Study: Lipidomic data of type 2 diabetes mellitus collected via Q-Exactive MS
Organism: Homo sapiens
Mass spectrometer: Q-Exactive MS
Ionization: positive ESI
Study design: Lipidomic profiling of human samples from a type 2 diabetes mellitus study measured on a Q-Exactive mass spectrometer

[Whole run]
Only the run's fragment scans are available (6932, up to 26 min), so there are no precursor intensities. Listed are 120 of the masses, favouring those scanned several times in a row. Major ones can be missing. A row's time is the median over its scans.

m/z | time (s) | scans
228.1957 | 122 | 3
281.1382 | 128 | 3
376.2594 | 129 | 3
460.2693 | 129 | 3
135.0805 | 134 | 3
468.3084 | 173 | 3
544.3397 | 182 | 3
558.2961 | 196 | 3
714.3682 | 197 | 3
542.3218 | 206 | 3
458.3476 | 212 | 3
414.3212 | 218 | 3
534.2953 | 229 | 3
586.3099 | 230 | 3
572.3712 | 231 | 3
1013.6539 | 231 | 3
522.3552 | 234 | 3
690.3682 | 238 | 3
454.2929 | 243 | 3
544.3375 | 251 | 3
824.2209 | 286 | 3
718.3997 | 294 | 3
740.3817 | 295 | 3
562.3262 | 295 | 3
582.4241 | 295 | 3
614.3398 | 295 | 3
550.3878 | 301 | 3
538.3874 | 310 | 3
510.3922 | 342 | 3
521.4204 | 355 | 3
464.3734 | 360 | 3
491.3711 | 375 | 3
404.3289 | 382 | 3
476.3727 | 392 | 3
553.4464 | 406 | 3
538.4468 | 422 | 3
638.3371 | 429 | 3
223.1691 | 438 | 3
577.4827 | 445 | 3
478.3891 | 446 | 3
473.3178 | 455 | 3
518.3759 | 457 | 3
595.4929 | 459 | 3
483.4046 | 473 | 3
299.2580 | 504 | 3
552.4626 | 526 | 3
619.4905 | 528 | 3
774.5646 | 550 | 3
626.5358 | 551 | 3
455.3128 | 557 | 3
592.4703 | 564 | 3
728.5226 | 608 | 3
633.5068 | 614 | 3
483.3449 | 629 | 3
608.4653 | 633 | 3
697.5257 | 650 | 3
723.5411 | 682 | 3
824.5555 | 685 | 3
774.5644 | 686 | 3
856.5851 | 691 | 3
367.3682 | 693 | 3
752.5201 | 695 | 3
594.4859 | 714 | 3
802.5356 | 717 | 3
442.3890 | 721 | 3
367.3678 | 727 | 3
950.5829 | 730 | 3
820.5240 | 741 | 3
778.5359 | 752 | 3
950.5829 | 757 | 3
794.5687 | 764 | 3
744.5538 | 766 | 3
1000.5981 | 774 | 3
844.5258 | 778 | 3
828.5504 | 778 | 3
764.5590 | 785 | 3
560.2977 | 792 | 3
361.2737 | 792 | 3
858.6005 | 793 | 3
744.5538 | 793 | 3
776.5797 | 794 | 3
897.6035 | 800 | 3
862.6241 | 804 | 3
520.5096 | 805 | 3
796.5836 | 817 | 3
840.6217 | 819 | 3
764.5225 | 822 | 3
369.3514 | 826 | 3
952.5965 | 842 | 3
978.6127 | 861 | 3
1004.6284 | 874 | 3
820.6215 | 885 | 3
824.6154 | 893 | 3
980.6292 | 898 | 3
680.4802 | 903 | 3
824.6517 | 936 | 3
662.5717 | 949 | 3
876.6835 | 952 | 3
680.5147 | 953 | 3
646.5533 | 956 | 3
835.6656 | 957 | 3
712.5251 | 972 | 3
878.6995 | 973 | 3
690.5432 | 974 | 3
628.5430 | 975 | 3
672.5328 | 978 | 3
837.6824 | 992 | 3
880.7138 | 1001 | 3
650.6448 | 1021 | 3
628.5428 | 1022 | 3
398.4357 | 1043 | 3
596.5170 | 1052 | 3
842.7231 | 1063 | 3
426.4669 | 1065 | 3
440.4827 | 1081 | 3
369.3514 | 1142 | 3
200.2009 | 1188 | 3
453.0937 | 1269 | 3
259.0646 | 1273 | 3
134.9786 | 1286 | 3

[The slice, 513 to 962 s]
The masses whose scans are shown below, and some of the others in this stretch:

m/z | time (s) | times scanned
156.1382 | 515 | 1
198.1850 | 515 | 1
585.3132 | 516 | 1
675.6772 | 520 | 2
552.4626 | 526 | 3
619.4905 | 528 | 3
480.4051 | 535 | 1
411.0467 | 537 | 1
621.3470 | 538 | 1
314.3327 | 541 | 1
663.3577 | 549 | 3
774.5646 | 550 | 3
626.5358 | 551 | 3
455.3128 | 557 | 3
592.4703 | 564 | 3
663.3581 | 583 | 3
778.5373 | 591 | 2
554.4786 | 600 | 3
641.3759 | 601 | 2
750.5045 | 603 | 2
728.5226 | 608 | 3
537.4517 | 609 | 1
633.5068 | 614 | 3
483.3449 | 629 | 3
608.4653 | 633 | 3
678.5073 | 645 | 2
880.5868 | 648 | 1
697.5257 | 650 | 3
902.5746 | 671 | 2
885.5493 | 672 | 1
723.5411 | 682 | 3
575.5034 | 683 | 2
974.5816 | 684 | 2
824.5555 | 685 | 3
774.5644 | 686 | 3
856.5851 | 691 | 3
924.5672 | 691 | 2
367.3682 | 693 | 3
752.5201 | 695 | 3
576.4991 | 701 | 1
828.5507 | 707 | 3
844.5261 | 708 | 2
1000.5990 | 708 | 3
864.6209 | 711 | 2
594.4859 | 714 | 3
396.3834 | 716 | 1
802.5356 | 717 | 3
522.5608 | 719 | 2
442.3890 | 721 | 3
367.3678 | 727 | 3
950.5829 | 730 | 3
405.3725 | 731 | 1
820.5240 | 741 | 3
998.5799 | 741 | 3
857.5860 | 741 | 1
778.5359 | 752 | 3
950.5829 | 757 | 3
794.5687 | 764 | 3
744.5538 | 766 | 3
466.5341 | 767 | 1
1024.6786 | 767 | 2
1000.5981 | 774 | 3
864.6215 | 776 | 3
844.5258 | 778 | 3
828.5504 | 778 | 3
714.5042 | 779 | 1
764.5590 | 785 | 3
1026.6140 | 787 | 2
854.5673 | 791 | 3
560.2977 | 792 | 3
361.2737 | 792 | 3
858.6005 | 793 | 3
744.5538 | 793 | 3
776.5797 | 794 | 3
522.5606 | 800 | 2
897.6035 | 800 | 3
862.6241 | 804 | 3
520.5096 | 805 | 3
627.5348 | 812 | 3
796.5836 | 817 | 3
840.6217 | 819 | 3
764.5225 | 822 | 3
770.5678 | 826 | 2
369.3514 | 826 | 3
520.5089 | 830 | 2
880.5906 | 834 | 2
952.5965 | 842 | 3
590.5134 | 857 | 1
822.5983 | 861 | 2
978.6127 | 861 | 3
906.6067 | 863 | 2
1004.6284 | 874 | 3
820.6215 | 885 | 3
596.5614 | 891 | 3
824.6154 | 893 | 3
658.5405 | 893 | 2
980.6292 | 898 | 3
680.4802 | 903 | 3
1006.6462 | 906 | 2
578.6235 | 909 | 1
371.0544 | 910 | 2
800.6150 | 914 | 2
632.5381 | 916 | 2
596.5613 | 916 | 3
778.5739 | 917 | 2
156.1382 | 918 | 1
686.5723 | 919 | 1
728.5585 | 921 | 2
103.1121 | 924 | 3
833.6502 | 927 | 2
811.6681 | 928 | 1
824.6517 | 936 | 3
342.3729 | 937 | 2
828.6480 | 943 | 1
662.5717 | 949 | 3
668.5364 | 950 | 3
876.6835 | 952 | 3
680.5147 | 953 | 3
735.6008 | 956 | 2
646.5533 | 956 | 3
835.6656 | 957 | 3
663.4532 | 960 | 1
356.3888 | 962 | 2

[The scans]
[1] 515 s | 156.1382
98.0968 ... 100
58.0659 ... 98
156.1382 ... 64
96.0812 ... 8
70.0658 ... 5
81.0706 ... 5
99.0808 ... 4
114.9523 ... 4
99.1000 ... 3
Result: C9H18NO+; most likely C9H17NO as [M+H]+. No structure assigned.
Ranked candidates for C9H17NO [M+H]+:
  Triacetonamine, CC1(C)CC(=O)CC(C)(C)N1: 0.33
  something else: 0.67
Peaks:
  58.0659 C3H8N+
  70.0658 C4H8N+
  81.0706 C6H9+
  96.0812 C6H10N+
  98.0968 C6H12N+
  99.0808 C6H11O+
  156.1382 C9H18NO+ (precursor)

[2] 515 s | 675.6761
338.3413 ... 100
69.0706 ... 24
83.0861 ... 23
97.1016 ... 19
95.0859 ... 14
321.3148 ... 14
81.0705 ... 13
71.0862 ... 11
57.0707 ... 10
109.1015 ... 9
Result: The ion is C44H87N2O2+.

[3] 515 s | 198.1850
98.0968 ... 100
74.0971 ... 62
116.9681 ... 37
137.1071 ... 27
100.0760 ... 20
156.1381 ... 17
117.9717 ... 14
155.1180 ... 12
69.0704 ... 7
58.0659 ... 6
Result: C12H24NO+; most likely C12H23NO as [M+H]+. No structure assigned.
Peaks:
  58.0659 C3H8N+
  69.0704 C5H9+
  74.0971 C4H12N+
  98.0968 C6H12N+
  100.0760 C5H10NO+
  156.1381 C9H18NO+

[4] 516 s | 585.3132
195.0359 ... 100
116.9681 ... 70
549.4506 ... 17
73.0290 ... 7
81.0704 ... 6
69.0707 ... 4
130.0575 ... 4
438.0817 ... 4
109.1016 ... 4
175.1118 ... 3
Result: Small ions: 81.0704 C6H9+, 73.0290 C3H5O2+.

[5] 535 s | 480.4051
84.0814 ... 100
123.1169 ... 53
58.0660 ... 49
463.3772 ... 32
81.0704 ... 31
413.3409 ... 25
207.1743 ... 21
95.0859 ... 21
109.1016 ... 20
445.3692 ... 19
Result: Ion formula probably C29H54NO4+.
Peaks:
  58.0660 C3H8N+
  81.0704 C6H9+
  84.0814 C5H10N+
  95.0859 C7H11+
  109.1016 C8H13+
  123.1169 C9H15+
  207.1743 C14H23O+
  445.3692 C29H49O3+

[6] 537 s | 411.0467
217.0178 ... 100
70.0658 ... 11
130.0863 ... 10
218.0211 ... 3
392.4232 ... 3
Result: Ranked ion formulas (unconfirmed): C11H17N4O9P2+, score 0.57. Top candidate: [M+H]+ of C11H16N4O9P2. Assuming C11H17N4O9P2+: assigned product ions: 130.0863 C6H12NO2+, 70.0658 C4H8N+.

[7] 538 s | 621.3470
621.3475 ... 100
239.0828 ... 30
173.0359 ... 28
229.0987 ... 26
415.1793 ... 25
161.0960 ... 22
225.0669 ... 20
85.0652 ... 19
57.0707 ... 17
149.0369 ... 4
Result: Small ions: 85.0652 C5H9O+.

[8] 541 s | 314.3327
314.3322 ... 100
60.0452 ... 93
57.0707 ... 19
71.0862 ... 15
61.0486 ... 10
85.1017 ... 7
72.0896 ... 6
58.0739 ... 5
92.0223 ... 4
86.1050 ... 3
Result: Small ions: 85.1017 C6H13+, 71.0862 C5H11+.

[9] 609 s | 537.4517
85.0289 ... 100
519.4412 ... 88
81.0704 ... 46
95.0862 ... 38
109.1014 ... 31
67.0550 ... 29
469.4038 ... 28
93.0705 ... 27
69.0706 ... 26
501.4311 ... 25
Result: Ion formula probably C33H61O5+.
Peaks:
  67.0550 C5H7+
  69.0706 C5H9+
  81.0704 C6H9+
  85.0289 C4H5O2+
  93.0705 C7H9+
  95.0862 C7H11+
  109.1014 C8H13+
  501.4311 C33H57O3+
  519.4412 C33H59O4+

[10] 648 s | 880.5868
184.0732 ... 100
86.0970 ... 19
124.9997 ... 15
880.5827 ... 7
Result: PC 44:11, C52H82NO8P, [M+H]+; phosphatidylcholine by its class-specific fragments.
Peaks:
  86.0970 C5H12N+
  124.9997 C2H6O4P+
  184.0732 C5H15NO4P+
  880.5827 C52H83NO8P+ (precursor)

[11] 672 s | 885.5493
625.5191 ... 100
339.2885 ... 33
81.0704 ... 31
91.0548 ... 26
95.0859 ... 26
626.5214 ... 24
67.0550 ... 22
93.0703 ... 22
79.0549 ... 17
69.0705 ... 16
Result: C47H82O13P+; most likely C47H81O13P as [M+H]+. No structure assigned. Class: Glycerophospholipids.
Peaks:
  67.0550 C5H7+
  69.0705 C5H9+
  79.0549 C6H7+
  81.0704 C6H9+
  91.0548 C7H7+
  93.0703 C7H9+
  95.0859 C7H11+

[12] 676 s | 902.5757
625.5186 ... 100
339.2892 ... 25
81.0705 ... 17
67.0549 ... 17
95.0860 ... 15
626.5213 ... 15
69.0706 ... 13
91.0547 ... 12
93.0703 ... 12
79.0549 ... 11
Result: Appears at about the same time as scan 11, and the two masses fit one molecule, C47H81O13P, as [M+H]+ there and [M+NH4]+ here. Fragments are those of a phosphatidylinositol. Mass fits PI 38:5, C47H81O13P, as [M+NH4]+.
Peaks:
  67.0549 C5H7+
  69.0706 C5H9+
  79.0549 C6H7+
  81.0705 C6H9+
  91.0547 C7H7+
  93.0703 C7H9+
  95.0860 C7H11+
  625.5186 C34H74O7P+

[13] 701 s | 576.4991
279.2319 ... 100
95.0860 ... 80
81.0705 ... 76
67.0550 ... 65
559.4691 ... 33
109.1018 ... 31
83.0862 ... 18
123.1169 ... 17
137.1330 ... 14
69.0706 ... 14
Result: C36H66NO4+; most likely C36H62O4 as [M+NH4]+. No structure assigned.
Ranked candidates for C36H62O4 [M+NH4]+:
  CCCCCC=CCC=CCCCCCCCC(=O)OC(C=CC=CCCCCCCCC(=O)O)CCCCC: 0.07
  CCCCCC=CCC=CCCCCCCCC(=O)OC(CCCCCCC=CCC=CCCCCC)C(=O)O: 0.06
  something else: 0.87
Peaks:
  67.0550 C5H7+
  69.0706 C5H9+
  81.0705 C6H9+
  83.0862 C6H11+
  95.0860 C7H11+
  109.1018 C8H13+
  123.1169 C9H15+
  137.1330 C10H17+
  279.2319 C18H31O2+

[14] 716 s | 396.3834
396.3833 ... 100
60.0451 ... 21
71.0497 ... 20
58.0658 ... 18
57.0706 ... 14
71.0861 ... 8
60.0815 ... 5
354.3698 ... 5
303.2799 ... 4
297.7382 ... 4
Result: Ion formula probably C25H50NO2+.
Peaks:
  57.0706 C4H9+
  58.0658 C3H8N+
  60.0451 C2H6NO+
  60.0815 C3H10N+
  71.0497 C4H7O+
  71.0861 C5H11+
  396.3833 C25H50NO2+ (precursor)

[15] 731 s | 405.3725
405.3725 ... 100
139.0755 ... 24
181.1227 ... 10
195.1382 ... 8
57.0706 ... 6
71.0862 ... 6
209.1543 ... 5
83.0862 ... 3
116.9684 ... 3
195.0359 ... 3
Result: Precursor ion composition C27H49O2+; no structure assigned.
Peaks:
  57.0706 C4H9+
  71.0862 C5H11+
  83.0862 C6H11+
  139.0755 C8H11O2+
  181.1227 C11H17O2+
  195.1382 C12H19O2+
  209.1543 C13H21O2+
  405.3725 C27H49O2+ (precursor)

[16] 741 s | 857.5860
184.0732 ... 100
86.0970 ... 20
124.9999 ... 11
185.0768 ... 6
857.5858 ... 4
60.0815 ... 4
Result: Probably PC 42:9, C50H82NO8P, as [M+H]+. The selected precursor is its M+1 isotope peak.

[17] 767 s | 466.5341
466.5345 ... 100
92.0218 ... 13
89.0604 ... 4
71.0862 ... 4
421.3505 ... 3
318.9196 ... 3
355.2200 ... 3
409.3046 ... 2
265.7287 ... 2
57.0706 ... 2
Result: Small ions: 89.0604 C4H9O2+, 71.0862 C5H11+, 57.0706 C4H9+. Possible markers: 89.0604 (polyethylene glycol unit).

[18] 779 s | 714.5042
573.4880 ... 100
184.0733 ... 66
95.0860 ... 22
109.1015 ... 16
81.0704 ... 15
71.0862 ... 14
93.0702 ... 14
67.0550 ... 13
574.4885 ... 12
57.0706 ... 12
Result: The ion is C39H73NO8P+. Class: Glycerophospholipids.
Peaks:
  57.0706 C4H9+
  67.0550 C5H7+
  71.0862 C5H11+
  81.0704 C6H9+
  93.0702 C7H9+
  95.0860 C7H11+
  109.1015 C8H13+
  184.0733 C5H15NO4P+
  573.4880 C37H65O4+

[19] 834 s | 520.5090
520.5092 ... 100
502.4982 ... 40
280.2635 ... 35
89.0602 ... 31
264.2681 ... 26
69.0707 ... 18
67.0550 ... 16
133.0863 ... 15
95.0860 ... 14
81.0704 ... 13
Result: The ion is C34H66NO2+.
Peaks:
  67.0550 C5H7+
  69.0707 C5H9+
  81.0704 C6H9+
  95.0860 C7H11+
  280.2635 C18H34NO+
  502.4982 C34H64NO+
  520.5092 C34H66NO2+ (precursor)

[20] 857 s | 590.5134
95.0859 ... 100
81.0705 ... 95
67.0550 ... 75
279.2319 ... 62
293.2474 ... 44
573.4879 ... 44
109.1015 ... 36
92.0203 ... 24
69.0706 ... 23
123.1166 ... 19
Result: C37H68NO4+; most likely C37H64O4 as [M+NH4]+. No structure assigned.
Peaks:
  67.0550 C5H7+
  69.0706 C5H9+
  81.0705 C6H9+
  95.0859 C7H11+
  109.1015 C8H13+
  123.1166 C9H15+
  279.2319 C18H31O2+
  573.4879 C37H65O4+

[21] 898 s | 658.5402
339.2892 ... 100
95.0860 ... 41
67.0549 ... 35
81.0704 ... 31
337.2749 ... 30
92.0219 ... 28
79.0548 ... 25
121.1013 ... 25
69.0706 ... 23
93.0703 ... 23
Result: The ion is C41H72NO5+. Class: Glycerolipids.
Peaks:
  67.0549 C5H7+
  69.0706 C5H9+
  79.0548 C6H7+
  81.0704 C6H9+
  93.0703 C7H9+
  95.0860 C7H11+
  121.1013 C9H13+
  337.2749 C21H37O3+

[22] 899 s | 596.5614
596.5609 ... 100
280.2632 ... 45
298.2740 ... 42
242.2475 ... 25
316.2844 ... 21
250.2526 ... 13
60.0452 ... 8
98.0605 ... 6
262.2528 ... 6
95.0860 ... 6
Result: Ion formula probably C37H74NO4+.

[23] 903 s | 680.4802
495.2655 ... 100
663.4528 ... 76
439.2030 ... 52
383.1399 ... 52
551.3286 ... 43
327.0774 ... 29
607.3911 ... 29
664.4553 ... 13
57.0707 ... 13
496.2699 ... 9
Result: The ion is C42H67NO4P+.

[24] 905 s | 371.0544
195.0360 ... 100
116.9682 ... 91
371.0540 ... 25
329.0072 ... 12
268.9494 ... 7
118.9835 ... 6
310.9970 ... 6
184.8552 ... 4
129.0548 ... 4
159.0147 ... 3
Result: Likely metal adduct ion.

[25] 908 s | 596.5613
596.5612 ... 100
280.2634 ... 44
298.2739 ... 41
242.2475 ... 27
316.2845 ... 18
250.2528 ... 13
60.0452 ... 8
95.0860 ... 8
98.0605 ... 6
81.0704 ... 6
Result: Ion formula probably C37H74NO4+.

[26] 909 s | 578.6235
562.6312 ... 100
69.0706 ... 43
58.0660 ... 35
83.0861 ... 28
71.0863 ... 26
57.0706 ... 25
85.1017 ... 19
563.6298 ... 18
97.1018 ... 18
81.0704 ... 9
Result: The ion is C39H80NO+.
Peaks:
  57.0706 C4H9+
  58.0660 C3H8N+
  69.0706 C5H9+
  71.0863 C5H11+
  81.0704 C6H9+
  83.0861 C6H11+
  85.1017 C6H13+
  97.1018 C7H13+

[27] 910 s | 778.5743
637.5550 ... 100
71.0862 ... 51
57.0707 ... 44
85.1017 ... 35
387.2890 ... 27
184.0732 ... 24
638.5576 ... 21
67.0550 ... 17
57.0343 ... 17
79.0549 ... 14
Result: The ion is C45H81NO7P+. Class: Glycerophospholipids.
Peaks:
  57.0343 C3H5O+
  57.0707 C4H9+
  67.0550 C5H7+
  71.0862 C5H11+
  79.0549 C6H7+
  85.1017 C6H13+
  184.0732 C5H15NO4P+

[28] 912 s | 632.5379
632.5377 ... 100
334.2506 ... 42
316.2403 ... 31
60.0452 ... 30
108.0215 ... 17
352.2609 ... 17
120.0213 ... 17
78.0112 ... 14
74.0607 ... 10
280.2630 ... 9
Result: Small ions: 74.0607 C3H8NO+.

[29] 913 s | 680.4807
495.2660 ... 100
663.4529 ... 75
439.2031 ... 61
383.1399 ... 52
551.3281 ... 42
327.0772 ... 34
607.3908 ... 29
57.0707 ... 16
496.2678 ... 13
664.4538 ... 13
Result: Likely Tris(2,4-di-tert-butylphenyl)phosphate, CC(C)(C)c1ccc(OP(=O)(Oc2ccc(C(C)(C)C)cc2C(C)(C)C)Oc2ccc(C(C)(C)C)cc2C(C)(C)C)c(C(C)(C)C)c1 (C42H63O4P, [M+NH4]+).

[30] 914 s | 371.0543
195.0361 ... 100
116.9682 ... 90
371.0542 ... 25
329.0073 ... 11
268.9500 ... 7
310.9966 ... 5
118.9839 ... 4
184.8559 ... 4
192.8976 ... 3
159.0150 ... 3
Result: Likely metal adduct ion.

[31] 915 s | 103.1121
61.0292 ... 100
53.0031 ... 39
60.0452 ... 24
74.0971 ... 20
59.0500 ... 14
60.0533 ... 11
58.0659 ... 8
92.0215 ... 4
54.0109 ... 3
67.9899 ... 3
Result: Small ions: 74.0971 C4H12N+, 58.0659 C3H8N+.

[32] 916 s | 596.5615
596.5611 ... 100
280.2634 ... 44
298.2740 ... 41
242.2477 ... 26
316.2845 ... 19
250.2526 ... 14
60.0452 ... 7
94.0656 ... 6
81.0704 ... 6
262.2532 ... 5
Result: Ion formula probably C37H74NO4+.

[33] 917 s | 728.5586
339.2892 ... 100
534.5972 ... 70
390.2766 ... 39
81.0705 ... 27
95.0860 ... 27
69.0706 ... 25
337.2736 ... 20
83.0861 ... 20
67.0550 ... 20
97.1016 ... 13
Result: The ion is C41H79NO7P+. Class: Glycerophospholipids.
Peaks:
  67.0550 C5H7+
  69.0706 C5H9+
  81.0705 C6H9+
  83.0861 C6H11+
  95.0860 C7H11+
  97.1016 C7H13+
  390.2766 C24H38O4+•
  534.5972 C37H76N+

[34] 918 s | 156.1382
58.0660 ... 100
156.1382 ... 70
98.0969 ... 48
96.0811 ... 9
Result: Tentatively Triacetonamine, CC1(C)CC(=O)CC(C)(C)N1 (C9H17NO, [M+H]+).
Ranked candidates for C9H17NO [M+H]+:
  Triacetonamine, CC1(C)CC(=O)CC(C)(C)N1: 0.66
  something else: 0.34
Peaks:
  58.0660 C3H8N+
  96.0811 C6H10N+
  98.0969 C6H12N+
  156.1382 C9H18NO+ (precursor)

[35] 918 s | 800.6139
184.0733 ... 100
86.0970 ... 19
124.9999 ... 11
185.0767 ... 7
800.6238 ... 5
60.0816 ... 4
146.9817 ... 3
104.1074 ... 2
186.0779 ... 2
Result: C45H87NO8P+; most likely C45H86NO8P as [M+H]+. No structure assigned. Class: Glycerophospholipids.
Peaks:
  86.0970 C5H12N+
  124.9999 C2H6O4P+
  184.0733 C5H15NO4P+
  800.6238 C45H87NO8P+ (precursor)

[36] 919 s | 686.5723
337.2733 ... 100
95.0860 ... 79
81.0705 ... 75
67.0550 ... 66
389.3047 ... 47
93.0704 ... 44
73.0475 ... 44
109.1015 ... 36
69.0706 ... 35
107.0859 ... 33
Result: Lipid: DG 18:2_22:4 (C43H72O5, [M+NH4]+).
Peaks:
  67.0550 C5H7+
  69.0706 C5H9+
  81.0705 C6H9+
  93.0704 C7H9+
  95.0860 C7H11+
  107.0859 C8H11+
  109.1015 C8H13+

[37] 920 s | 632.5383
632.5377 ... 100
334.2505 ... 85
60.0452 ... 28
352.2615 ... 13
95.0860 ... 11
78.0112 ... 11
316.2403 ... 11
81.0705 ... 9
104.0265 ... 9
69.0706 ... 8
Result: Small ions: 95.0860 C7H11+, 81.0705 C6H9+, 69.0706 C5H9+.

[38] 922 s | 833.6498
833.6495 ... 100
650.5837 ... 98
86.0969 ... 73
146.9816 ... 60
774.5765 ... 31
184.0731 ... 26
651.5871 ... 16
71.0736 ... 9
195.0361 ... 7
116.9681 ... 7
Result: The ion is C47H91N2NaO6P+. Class: Sphingolipids.
Peaks:
  86.0969 C5H12N+
  833.6495 C47H91N2NaO6P+ (precursor)

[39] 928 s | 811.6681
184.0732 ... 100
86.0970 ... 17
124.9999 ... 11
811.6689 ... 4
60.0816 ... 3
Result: Lipid: SM 42:3;O2 (C47H91N2O6P, [M+H]+).
Peaks:
  86.0970 C5H12N+
  124.9999 C2H6O4P+
  184.0732 C5H15NO4P+
  811.6689 C47H92N2O6P+ (precursor)

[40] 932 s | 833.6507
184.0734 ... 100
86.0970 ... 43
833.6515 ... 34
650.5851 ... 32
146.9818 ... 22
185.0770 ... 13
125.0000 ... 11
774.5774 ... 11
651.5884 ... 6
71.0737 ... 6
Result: Elutes with scan 39, and together they fit one molecule, C47H91N2O6P, as [M+H]+ there and [M+Na]+ here. That would make the ion C47H91N2NaO6P+.
Peaks:
  86.0970 C5H12N+
  146.9818 C2H5NaO4P+
  774.5774 C44H82NNaO6P+
  833.6515 C47H91N2NaO6P+ (precursor)

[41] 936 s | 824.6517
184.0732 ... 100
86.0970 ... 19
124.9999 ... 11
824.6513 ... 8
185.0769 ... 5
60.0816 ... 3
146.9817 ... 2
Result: C48H91NO7P+; most likely C48H90NO7P as [M+H]+. No structure assigned. Class: Glycerophospholipids.
Peaks:
  86.0970 C5H12N+
  124.9999 C2H6O4P+
  184.0732 C5H15NO4P+
  824.6513 C48H91NO7P+ (precursor)

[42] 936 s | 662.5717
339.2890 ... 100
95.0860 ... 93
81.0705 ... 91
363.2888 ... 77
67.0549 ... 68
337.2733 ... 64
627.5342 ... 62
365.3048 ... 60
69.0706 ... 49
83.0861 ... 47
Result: Fragments are those of a diacylglycerol. Mass fits DG 38:4, C41H72O5, as [M+NH4]+. Only the total of carbons and double bonds is known.
Peaks:
  67.0549 C5H7+
  69.0706 C5H9+
  81.0705 C6H9+
  83.0861 C6H11+
  95.0860 C7H11+

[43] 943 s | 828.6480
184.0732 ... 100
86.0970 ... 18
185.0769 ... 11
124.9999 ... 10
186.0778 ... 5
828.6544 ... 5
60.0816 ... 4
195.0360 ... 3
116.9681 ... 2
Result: The ion is C47H91NO8P+. Class: Glycerophospholipids.
Peaks:
  86.0970 C5H12N+
  124.9999 C2H6O4P+
  184.0732 C5H15NO4P+
  828.6544 C47H91NO8P+ (precursor)

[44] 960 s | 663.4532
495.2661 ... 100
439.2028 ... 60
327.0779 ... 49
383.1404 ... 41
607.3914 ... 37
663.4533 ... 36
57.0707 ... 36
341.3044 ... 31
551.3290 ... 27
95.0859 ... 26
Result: C42H64O4P+; most likely C42H63O4P as [M+H]+. No structure assigned. Class: Organic phosphoric acids and derivatives.
Ranked candidates for C42H63O4P [M+H]+:
  Tris(2,4-di-tert-butylphenyl)phosphate, CC(C)(C)c1ccc(OP(=O)(Oc2ccc(C(C)(C)C)cc2C(C)(C)C)Oc2ccc(C(C)(C)C)cc2C(C)(C)C)c(C(C)(C)C)c1: 0.25
  tris(3,5-ditert-butylphenyl) phosphate, CC(C)(C)c1cc(OP(=O)(Oc2cc(C(C)(C)C)cc(C(C)(C)C)c2)Oc2cc(C(C)(C)C)cc(C(C)(C)C)c2)cc(C(C)(C)C)c1: 0.09
  tris(3,4-ditert-butylphenyl) phosphate, CC(C)(C)c1ccc(OP(=O)(Oc2ccc(C(C)(C)C)c(C(C)(C)C)c2)Oc2ccc(C(C)(C)C)c(C(C)(C)C)c2)cc1C(C)(C)C: 0.06
  tris(2,5-ditert-butylphenyl) phosphate, CC(C)(C)c1ccc(C(C)(C)C)c(OP(=O)(Oc2cc(C(C)(C)C)ccc2C(C)(C)C)Oc2cc(C(C)(C)C)ccc2C(C)(C)C)c1: 0.05
  something else: 0.55
Peaks:
  57.0707 C4H9+
  95.0859 C7H11+
  495.2661 C30H40O4P+
  551.3290 C34H48O4P+
  607.3914 C38H56O4P+
  663.4533 C42H64O4P+ (precursor)

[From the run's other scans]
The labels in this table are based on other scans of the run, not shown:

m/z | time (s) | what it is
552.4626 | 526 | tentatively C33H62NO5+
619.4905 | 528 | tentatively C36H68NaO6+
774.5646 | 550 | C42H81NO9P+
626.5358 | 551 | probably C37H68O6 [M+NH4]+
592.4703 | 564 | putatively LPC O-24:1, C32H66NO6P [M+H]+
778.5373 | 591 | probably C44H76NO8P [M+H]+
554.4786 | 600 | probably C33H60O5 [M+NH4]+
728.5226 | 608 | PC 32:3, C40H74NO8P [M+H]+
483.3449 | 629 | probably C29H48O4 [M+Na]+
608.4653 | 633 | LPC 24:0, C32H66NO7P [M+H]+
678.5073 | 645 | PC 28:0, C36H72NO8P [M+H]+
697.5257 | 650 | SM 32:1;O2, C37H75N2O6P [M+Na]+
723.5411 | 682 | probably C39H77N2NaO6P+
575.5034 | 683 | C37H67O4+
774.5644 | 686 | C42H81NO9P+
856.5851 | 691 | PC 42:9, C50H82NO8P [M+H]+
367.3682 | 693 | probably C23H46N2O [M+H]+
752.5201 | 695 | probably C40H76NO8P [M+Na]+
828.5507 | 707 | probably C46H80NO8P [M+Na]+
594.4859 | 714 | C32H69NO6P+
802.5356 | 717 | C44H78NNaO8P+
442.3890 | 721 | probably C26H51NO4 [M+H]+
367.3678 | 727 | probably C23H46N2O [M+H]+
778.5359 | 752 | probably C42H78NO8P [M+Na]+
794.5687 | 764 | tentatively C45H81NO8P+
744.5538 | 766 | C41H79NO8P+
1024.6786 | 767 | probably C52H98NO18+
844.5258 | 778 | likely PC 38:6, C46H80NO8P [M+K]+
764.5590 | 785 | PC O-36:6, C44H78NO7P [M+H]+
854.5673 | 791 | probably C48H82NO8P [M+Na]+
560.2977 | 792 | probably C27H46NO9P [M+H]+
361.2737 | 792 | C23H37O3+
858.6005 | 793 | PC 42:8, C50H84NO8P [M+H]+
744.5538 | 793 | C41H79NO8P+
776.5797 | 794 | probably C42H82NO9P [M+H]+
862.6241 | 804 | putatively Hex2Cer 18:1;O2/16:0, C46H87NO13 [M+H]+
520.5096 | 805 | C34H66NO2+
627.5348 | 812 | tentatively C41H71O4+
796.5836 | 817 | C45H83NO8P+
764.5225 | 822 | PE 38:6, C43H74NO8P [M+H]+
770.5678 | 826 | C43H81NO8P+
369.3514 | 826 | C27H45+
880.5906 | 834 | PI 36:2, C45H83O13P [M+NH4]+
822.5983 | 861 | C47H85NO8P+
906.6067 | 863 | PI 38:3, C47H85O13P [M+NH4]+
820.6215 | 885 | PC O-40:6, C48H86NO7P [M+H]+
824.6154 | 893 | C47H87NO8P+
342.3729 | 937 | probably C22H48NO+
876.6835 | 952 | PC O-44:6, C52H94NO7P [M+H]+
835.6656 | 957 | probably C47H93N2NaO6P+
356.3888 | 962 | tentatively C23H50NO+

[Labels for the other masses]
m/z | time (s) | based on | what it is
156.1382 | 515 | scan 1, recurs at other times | probably C9H17NO [M+H]+ (perhaps background, or a peak's tail)
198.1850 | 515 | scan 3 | probably C12H23NO [M+H]+
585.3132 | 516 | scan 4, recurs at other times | unlabelled (perhaps background, or a peak's tail)
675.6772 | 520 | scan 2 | probably C44H87N2O2+
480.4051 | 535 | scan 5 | tentatively C29H54NO4+
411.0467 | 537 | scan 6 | unlabelled
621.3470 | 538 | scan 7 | unlabelled
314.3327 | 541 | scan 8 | unlabelled
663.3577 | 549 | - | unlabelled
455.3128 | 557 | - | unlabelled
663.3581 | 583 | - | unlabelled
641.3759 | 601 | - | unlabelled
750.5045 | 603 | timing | probably [M+Na]+ of the molecule that gives 728.5226 (PC 32:3)
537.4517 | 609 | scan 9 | tentatively C33H61O5+
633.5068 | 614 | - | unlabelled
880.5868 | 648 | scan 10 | PC 44:11, C52H82NO8P [M+H]+
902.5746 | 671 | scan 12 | PI 38:5, C47H81O13P [M+NH4]+
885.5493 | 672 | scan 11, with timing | probably [M+H]+ of the molecule that gives 902.5746 (PI 38:5)
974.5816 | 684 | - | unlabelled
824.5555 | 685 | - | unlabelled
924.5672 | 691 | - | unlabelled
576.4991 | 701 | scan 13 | probably C36H62O4 [M+NH4]+
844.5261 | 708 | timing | probably [M+K]+ of the molecule that gives 828.5507 (C46H80NO8P)
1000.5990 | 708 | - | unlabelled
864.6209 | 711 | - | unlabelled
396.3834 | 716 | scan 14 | tentatively C25H50NO2+
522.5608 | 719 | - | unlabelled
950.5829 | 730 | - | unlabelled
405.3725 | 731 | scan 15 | C27H49O2+
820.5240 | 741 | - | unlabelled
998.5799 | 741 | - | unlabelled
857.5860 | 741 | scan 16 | perhaps an isotope peak of C50H83NO8P+
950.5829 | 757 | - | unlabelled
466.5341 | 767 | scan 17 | unlabelled
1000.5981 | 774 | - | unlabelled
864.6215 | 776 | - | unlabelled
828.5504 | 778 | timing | probably [M+Na]+ of the molecule that gives 844.5258 (likely PC 38:6)
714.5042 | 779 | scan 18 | C39H73NO8P+
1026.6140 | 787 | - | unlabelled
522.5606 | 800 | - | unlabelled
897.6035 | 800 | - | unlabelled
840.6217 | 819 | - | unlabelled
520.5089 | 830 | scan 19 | C34H66NO2+
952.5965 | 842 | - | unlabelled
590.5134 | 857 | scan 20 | probably C37H64O4 [M+NH4]+
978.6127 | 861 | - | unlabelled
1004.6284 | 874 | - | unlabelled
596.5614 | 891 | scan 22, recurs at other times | tentatively C37H74NO4+ (perhaps background, or a peak's tail)
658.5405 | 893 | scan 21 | C41H72NO5+
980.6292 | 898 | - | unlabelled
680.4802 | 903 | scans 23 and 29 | likely Tris(2,4-di-tert-butylphenyl)phosphate, C42H63O4P [M+NH4]+, usually a lab contaminant
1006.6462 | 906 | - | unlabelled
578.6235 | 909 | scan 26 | C39H80NO+
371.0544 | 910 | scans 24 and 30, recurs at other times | probably a metal adduct ion (perhaps background, or a peak's tail)
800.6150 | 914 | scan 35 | probably C45H86NO8P [M+H]+
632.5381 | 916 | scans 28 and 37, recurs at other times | unlabelled (perhaps background, or a peak's tail)
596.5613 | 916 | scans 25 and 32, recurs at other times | tentatively C37H74NO4+ (perhaps background, or a peak's tail)
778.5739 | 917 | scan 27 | C45H81NO7P+
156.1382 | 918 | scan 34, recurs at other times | tentatively Triacetonamine, C9H17NO [M+H]+, usually a lab contaminant (perhaps background, or a peak's tail)
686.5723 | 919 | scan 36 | DG 18:2_22:4, C43H72O5 [M+NH4]+
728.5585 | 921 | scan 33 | C41H79NO7P+
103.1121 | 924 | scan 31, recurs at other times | unlabelled (perhaps background, or a peak's tail)
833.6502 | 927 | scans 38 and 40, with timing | probably [M+Na]+ of the molecule that gives 811.6681 (SM 42:3;O2)
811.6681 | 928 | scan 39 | SM 42:3;O2, C47H91N2O6P [M+H]+
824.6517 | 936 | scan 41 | probably C48H90NO7P [M+H]+
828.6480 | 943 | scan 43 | C47H91NO8P+
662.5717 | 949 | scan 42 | DG 38:4, C41H72O5 [M+NH4]+
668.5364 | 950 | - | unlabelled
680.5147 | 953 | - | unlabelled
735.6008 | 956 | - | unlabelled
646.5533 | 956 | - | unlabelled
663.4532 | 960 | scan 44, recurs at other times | probably C42H63O4P [M+H]+ (perhaps background, or a peak's tail)

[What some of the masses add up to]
- At 608 s, 2 masses probably come from one molecule, PC 32:3 (C40H74NO8P): 728.5226 [M+H]+ and 750.5045 [M+Na]+.
- At 671 s, 2 masses probably come from one molecule, PI 38:5 (C47H81O13P): 902.5746 [M+NH4]+ and 885.5493 [M+H]+.
- At 707 s, 2 masses probably come from one molecule, C46H80NO8P: 828.5507 [M+Na]+ and 844.5261 [M+K]+.
- At 778 s, 2 masses probably come from one molecule, likely PC 38:6 (C46H80NO8P): 844.5258 [M+K]+ and 828.5504 [M+Na]+.
- At 928 s, 2 masses probably come from one molecule, SM 42:3;O2 (C47H91N2O6P): 811.6681 [M+H]+ and 833.6502 [M+Na]+.